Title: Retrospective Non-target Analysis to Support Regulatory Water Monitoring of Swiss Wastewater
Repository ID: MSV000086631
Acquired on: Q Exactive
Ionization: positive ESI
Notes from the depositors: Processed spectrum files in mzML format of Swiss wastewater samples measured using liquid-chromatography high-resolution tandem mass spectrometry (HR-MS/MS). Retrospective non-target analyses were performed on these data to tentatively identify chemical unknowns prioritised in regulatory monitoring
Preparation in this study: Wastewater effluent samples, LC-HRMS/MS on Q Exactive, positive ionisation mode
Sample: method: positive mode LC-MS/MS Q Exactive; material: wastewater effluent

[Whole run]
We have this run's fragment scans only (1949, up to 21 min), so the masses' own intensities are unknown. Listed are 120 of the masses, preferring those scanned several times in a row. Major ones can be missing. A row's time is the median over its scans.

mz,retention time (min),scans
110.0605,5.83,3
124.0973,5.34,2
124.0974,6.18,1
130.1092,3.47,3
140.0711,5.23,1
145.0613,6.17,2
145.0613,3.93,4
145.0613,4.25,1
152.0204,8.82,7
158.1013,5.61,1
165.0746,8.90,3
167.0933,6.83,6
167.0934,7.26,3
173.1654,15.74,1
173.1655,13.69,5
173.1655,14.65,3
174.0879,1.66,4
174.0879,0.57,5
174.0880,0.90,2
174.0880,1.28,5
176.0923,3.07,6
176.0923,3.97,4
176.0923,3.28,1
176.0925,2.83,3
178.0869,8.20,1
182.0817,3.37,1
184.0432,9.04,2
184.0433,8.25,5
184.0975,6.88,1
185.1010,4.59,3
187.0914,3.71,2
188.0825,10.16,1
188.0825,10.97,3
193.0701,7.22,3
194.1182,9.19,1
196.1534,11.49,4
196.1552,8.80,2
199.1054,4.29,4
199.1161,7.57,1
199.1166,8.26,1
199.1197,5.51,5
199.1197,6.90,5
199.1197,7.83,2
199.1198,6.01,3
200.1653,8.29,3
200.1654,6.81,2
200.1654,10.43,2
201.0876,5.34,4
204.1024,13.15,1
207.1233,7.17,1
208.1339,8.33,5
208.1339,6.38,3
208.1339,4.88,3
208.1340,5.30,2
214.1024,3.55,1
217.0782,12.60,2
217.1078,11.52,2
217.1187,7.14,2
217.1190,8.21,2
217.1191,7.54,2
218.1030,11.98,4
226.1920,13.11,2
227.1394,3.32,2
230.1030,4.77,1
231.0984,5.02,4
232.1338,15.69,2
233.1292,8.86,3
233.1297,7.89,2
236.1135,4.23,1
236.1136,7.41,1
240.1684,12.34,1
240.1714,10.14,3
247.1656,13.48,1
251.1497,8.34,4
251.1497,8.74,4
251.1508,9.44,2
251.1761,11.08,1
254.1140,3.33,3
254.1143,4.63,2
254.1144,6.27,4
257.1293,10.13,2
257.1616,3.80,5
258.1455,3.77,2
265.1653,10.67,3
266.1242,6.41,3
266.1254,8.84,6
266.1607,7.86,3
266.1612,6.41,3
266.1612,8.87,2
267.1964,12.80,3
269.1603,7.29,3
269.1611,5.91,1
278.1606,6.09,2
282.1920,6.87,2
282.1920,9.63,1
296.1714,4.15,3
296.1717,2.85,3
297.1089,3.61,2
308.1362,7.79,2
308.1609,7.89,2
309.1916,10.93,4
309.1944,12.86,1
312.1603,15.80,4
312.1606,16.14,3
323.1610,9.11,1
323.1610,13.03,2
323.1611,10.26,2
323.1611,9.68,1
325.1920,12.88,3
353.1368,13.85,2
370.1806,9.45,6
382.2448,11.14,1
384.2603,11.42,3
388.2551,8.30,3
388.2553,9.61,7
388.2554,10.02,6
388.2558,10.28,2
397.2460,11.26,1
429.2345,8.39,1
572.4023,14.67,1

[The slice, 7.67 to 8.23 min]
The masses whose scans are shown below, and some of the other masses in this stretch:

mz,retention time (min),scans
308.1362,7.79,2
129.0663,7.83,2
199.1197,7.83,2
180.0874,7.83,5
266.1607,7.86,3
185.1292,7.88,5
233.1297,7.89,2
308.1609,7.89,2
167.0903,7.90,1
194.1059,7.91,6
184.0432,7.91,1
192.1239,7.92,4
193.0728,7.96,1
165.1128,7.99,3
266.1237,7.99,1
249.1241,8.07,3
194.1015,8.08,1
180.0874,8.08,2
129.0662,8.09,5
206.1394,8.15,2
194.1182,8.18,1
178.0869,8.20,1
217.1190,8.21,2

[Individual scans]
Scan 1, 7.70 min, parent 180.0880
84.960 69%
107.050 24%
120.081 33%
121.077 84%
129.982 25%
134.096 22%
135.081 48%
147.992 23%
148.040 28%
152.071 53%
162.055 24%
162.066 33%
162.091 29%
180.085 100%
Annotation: Fragments with one fitting formula: 135.081 C9H11O+, 121.077 C7H9N2+, 120.081 C8H10N+, 107.050 C7H7O+. Possible markers: 120.081 (phenylalanine immonium). No confident formula. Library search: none.

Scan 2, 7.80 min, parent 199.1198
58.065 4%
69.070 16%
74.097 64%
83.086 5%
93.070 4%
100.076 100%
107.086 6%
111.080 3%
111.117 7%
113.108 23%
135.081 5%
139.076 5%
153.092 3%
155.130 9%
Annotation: Ion C8H15N4O2+, likely [M+H]+ of C8H14N4O2; structure open.
Annotated peaks: m/z 155.130 C7H15N4+ | m/z 113.108 C6H13N2+ | m/z 100.076 C5H10NO+ | m/z 83.086 C6H11+ | m/z 74.097 C4H12N+ | m/z 69.070 C5H9+

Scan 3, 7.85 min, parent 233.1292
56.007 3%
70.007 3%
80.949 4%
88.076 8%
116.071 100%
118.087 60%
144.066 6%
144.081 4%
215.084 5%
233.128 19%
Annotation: Tentative composition C13H17N2O2+.
Annotated peaks: m/z 233.128 C13H17N2O2+ (precursor) | m/z 144.081 C10H10N+ | m/z 118.087 C5H12NO2+ | m/z 116.071 C5H10NO2+ | m/z 88.076 C4H10NO+

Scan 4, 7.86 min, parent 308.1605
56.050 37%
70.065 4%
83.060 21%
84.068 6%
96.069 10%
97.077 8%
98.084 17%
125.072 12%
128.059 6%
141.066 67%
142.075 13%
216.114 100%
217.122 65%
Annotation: Fragments with one fitting formula: 141.066 C6H9N2O2+, 125.072 C6H9N2O+, 97.077 C5H9N2+, 83.060 C4H7N2+, 56.050 C3H6N+. Tentative formulas, best first: C15H22N3O4+, score 0.20. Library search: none.

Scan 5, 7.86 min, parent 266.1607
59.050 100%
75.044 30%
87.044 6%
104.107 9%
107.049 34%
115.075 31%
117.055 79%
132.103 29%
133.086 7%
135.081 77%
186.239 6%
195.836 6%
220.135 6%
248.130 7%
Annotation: Ion formula C11H24NO6+; adduct and structure open. A better scan would help confirm this.
Annotated peaks: m/z 135.081 C9H11O+ | m/z 133.086 C6H13O3+ | m/z 117.055 C5H9O3+ | m/z 115.075 C6H11O2+ | m/z 107.049 C7H7O+ | m/z 87.044 C4H7O2+ | m/z 75.044 C3H7O2+ | m/z 59.050 C3H7O+

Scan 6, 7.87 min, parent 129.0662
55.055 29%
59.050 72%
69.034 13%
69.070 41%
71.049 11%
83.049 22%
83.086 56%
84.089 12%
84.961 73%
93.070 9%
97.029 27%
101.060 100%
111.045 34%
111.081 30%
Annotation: Ion formula C5H9N2O2+; adduct and structure open.

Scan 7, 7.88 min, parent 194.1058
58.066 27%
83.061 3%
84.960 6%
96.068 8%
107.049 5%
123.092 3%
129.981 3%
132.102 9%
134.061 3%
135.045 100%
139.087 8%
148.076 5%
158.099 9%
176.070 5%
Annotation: Fragments with one fitting formula: 139.087 C7H11N2O+, 58.066 C3H8N+. No confident formula. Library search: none.

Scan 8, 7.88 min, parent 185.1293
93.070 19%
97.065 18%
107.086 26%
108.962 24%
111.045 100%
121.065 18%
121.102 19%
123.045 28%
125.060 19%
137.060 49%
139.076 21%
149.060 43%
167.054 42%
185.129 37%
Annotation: Tentative composition C9H17N2O2+.
Annotated peaks: m/z 185.129 C9H17N2O2+ (precursor) | m/z 139.076 C8H11O2+ | m/z 125.060 C7H9O2+ | m/z 121.065 C8H9O+ | m/z 111.045 C6H7O2+ | m/z 107.086 C8H11+ | m/z 97.065 C6H9O+ | m/z 93.070 C7H9+

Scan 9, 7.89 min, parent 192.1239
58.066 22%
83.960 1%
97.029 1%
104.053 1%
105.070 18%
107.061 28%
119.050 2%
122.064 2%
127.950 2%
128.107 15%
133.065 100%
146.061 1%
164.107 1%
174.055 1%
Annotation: Tentative composition C8H18NO4+. This spectrum alone may not be enough to confirm it.

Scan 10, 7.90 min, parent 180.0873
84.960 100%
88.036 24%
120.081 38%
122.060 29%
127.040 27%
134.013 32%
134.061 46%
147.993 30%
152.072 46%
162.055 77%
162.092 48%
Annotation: No confident formula. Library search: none.

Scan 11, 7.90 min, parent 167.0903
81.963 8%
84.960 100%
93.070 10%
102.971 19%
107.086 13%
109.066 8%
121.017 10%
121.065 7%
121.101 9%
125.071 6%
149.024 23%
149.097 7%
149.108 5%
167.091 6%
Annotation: Fragments with one fitting formula: 121.101 C9H13+, 107.086 C8H11+, 93.070 C7H9+. No confident formula. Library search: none.

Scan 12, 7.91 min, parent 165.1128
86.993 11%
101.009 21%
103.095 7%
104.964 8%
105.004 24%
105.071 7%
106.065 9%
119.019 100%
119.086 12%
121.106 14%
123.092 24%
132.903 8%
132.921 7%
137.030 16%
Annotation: Tentative composition C7H17O4+. This spectrum alone may not be enough to confirm it.

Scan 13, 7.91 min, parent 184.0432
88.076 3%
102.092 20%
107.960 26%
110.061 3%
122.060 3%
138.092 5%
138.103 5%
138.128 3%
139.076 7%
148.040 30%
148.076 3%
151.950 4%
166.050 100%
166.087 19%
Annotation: No confident formula. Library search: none.

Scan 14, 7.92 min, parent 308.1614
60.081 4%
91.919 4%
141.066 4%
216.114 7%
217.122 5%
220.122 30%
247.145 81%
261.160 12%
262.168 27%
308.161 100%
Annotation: Formula C15H21N3O4 ([M+H]+), rings plus double bonds: 7. No structure assigned.
Annotated peaks: m/z 308.161 C15H22N3O4+ (precursor) | m/z 247.145 C14H19N2O2+ | m/z 220.122 C12H16N2O2+• | m/z 216.114 C12H14N3O+ | m/z 141.066 C6H9N2O2+ | m/z 60.081 C3H10N+

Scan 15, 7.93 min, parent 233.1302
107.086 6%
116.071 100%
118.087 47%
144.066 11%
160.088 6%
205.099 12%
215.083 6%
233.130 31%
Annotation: Tentative composition C13H17N2O2+.
Annotated peaks: m/z 233.130 C13H17N2O2+ (precursor) | m/z 205.099 C11H13N2O2+ | m/z 118.087 C5H12NO2+ | m/z 116.071 C5H10NO2+ | m/z 107.086 C8H11+

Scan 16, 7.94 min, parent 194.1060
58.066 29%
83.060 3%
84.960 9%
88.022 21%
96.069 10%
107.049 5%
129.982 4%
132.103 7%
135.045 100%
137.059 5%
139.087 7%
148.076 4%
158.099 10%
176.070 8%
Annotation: Fragments with one fitting formula: 139.087 C7H11N2O+, 58.066 C3H8N+. No confident formula. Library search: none.

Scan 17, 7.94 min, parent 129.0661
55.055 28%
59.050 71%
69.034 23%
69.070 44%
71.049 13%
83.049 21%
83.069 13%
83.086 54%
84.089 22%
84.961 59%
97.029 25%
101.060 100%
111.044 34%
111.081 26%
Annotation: Ion formula C5H9N2O2+; adduct and structure open.

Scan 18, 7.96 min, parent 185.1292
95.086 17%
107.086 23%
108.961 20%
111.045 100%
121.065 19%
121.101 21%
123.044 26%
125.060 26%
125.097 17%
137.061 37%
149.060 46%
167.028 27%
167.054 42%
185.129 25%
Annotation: Tentative composition C9H17N2O2+.

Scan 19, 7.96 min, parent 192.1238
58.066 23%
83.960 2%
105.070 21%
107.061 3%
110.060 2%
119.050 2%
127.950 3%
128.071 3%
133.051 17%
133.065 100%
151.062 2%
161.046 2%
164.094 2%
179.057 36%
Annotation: Tentative composition C8H18NO4+. This spectrum alone may not be enough to confirm it.

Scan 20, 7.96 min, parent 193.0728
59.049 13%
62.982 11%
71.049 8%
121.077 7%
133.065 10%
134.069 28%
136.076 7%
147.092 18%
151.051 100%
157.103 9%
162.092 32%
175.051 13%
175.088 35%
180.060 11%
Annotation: Fragments with one fitting formula: 136.076 C8H10NO+, 121.077 C7H9N2+, 71.049 C4H7O+, 59.049 C3H7O+. No confident formula. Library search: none.

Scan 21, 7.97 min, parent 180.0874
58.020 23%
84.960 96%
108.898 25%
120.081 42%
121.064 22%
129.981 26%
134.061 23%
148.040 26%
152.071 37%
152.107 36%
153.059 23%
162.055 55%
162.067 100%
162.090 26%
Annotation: No confident formula. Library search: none.

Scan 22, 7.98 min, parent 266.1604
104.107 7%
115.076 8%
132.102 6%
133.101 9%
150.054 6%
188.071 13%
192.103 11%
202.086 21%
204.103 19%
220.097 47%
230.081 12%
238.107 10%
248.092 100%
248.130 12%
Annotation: Tentative composition C11H24NO6+. This spectrum alone may not be enough to confirm it. Some main peaks are unassigned, so the spectrum may be mixed.

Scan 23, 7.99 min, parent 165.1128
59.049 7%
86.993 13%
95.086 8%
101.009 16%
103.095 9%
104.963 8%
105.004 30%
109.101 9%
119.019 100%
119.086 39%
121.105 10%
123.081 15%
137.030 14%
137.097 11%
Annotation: Tentative composition C7H17O4+. This spectrum alone may not be enough to confirm it. Some main peaks are unassigned, so the spectrum may be mixed.

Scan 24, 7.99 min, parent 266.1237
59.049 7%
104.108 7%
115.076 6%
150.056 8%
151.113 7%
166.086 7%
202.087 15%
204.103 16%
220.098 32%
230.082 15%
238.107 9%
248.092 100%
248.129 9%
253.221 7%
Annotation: Fragments with one fitting formula: 104.108 C5H14NO+, 59.049 C3H7O+. No confident formula. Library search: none.

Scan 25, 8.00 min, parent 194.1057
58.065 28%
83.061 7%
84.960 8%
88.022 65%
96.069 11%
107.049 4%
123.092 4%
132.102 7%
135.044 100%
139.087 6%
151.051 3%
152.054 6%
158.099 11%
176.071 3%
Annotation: Fragments with one fitting formula: 139.087 C7H11N2O+, 83.061 C4H7N2+, 58.065 C3H8N+. No confident formula. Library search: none.

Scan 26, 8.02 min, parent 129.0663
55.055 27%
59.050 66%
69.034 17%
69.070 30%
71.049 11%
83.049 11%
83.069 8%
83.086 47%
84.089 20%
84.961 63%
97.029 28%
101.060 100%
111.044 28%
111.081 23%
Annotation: Ion formula C5H9N2O2+; adduct and structure open.

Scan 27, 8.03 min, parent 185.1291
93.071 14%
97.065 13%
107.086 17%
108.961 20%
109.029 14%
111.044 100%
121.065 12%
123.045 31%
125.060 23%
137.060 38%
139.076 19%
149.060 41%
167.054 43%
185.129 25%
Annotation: Tentative composition C9H17N2O2+.
Annotated peaks: m/z 185.129 C9H17N2O2+ (precursor) | m/z 139.076 C8H11O2+ | m/z 125.060 C7H9O2+ | m/z 121.065 C8H9O+ | m/z 111.044 C6H7O2+ | m/z 107.086 C8H11+ | m/z 97.065 C6H9O+ | m/z 93.071 C7H9+

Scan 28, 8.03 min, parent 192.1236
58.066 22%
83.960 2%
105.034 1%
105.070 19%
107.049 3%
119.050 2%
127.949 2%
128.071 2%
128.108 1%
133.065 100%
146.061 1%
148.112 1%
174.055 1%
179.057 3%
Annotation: Tentative composition C8H18NO4+. This spectrum alone may not be enough to confirm it.

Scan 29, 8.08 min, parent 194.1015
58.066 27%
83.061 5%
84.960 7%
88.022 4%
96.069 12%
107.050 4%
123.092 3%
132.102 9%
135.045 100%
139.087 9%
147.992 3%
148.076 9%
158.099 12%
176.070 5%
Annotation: Fragments with one fitting formula: 132.102 C6H14NO2+, 83.061 C4H7N2+, 58.066 C3H8N+. No confident formula. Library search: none.

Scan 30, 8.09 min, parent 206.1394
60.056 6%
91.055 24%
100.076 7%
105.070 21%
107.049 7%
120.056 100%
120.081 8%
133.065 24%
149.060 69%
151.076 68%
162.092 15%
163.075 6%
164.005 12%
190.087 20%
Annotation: Tentative composition C9H20NO4+. This spectrum alone may not be enough to confirm it. Some main peaks are unassigned, so the spectrum may be mixed.

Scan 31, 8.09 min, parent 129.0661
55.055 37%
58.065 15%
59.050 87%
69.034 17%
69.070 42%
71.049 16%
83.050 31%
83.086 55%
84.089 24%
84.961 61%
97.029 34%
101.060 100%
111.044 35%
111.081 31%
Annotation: Ion formula C5H9N2O2+; adduct and structure open.

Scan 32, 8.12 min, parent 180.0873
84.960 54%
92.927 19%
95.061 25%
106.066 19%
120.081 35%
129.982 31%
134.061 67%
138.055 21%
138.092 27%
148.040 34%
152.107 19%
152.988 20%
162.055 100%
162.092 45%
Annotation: Fragments with one fitting formula: 95.061 C5H7N2+. No confident formula. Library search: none.

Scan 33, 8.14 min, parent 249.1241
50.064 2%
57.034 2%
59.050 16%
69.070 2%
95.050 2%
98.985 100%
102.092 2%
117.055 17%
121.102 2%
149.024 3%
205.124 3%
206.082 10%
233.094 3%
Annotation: Fragments with one fitting formula: 117.055 C5H9O3+, 59.050 C3H7O+. No confident formula. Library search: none.

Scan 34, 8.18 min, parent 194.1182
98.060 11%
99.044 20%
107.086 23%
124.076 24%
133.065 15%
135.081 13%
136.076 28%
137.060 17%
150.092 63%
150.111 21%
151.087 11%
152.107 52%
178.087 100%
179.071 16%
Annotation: Ion formula C11H16NO2+; adduct and structure open.
Annotated peaks: m/z 178.087 C10H12NO2+ | m/z 152.107 C9H14NO+ | m/z 150.092 C9H12NO+ | m/z 137.060 C8H9O2+ | m/z 136.076 C8H10NO+ | m/z 135.081 C9H11O+ | m/z 133.065 C9H9O+ | m/z 124.076 C7H10NO+ | m/z 107.086 C8H11+ | m/z 99.044 C5H7O2+ | m/z 98.060 C5H8NO+

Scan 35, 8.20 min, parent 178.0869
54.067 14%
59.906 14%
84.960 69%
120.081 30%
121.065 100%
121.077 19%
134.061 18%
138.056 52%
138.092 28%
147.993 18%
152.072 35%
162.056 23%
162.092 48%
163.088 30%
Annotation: Ion formula C10H12NO2+; adduct and structure open.
Annotated peaks: m/z 162.056 C9H8NO2+ | m/z 152.072 C8H10NO2+ | m/z 138.056 C7H8NO2+ | m/z 134.061 C8H8NO+ | m/z 121.065 C8H9O+ | m/z 120.081 C8H10N+

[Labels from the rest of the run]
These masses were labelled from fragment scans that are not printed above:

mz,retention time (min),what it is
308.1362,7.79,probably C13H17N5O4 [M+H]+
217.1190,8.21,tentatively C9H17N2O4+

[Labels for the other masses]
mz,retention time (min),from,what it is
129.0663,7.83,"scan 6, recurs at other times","probably C5H9N2O2+ (perhaps background, or a peak's tail)"
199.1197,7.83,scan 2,probably C8H14N4O2 [M+H]+
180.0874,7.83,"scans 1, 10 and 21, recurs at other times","no label (perhaps background, or a peak's tail)"
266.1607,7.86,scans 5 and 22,probably C11H24NO6+
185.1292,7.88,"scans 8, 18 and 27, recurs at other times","tentatively C9H17N2O2+ (perhaps background, or a peak's tail)"
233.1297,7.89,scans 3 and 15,tentatively C13H17N2O2+
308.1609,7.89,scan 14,probably C15H21N3O4 [M+H]+
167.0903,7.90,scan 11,no label
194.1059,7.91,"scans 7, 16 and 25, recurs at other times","no label (perhaps background, or a peak's tail)"
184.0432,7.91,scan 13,no label
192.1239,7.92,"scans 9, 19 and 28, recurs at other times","tentatively C8H18NO4+ (perhaps background, or a peak's tail)"
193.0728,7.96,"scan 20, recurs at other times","no label (perhaps background, or a peak's tail)"
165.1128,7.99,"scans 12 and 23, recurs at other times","tentatively C7H17O4+ (perhaps background, or a peak's tail)"
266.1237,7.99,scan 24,no label
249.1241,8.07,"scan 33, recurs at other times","no label (perhaps background, or a peak's tail)"
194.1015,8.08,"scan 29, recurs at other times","no label (perhaps background, or a peak's tail)"
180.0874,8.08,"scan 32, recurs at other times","no label (perhaps background, or a peak's tail)"
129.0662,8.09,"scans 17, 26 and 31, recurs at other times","probably C5H9N2O2+ (perhaps background, or a peak's tail)"
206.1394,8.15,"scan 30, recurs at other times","tentatively C9H20NO4+ (the spectrum may be mixed) (perhaps background, or a peak's tail)"
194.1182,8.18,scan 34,C11H16NO2+
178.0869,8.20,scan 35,C10H12NO2+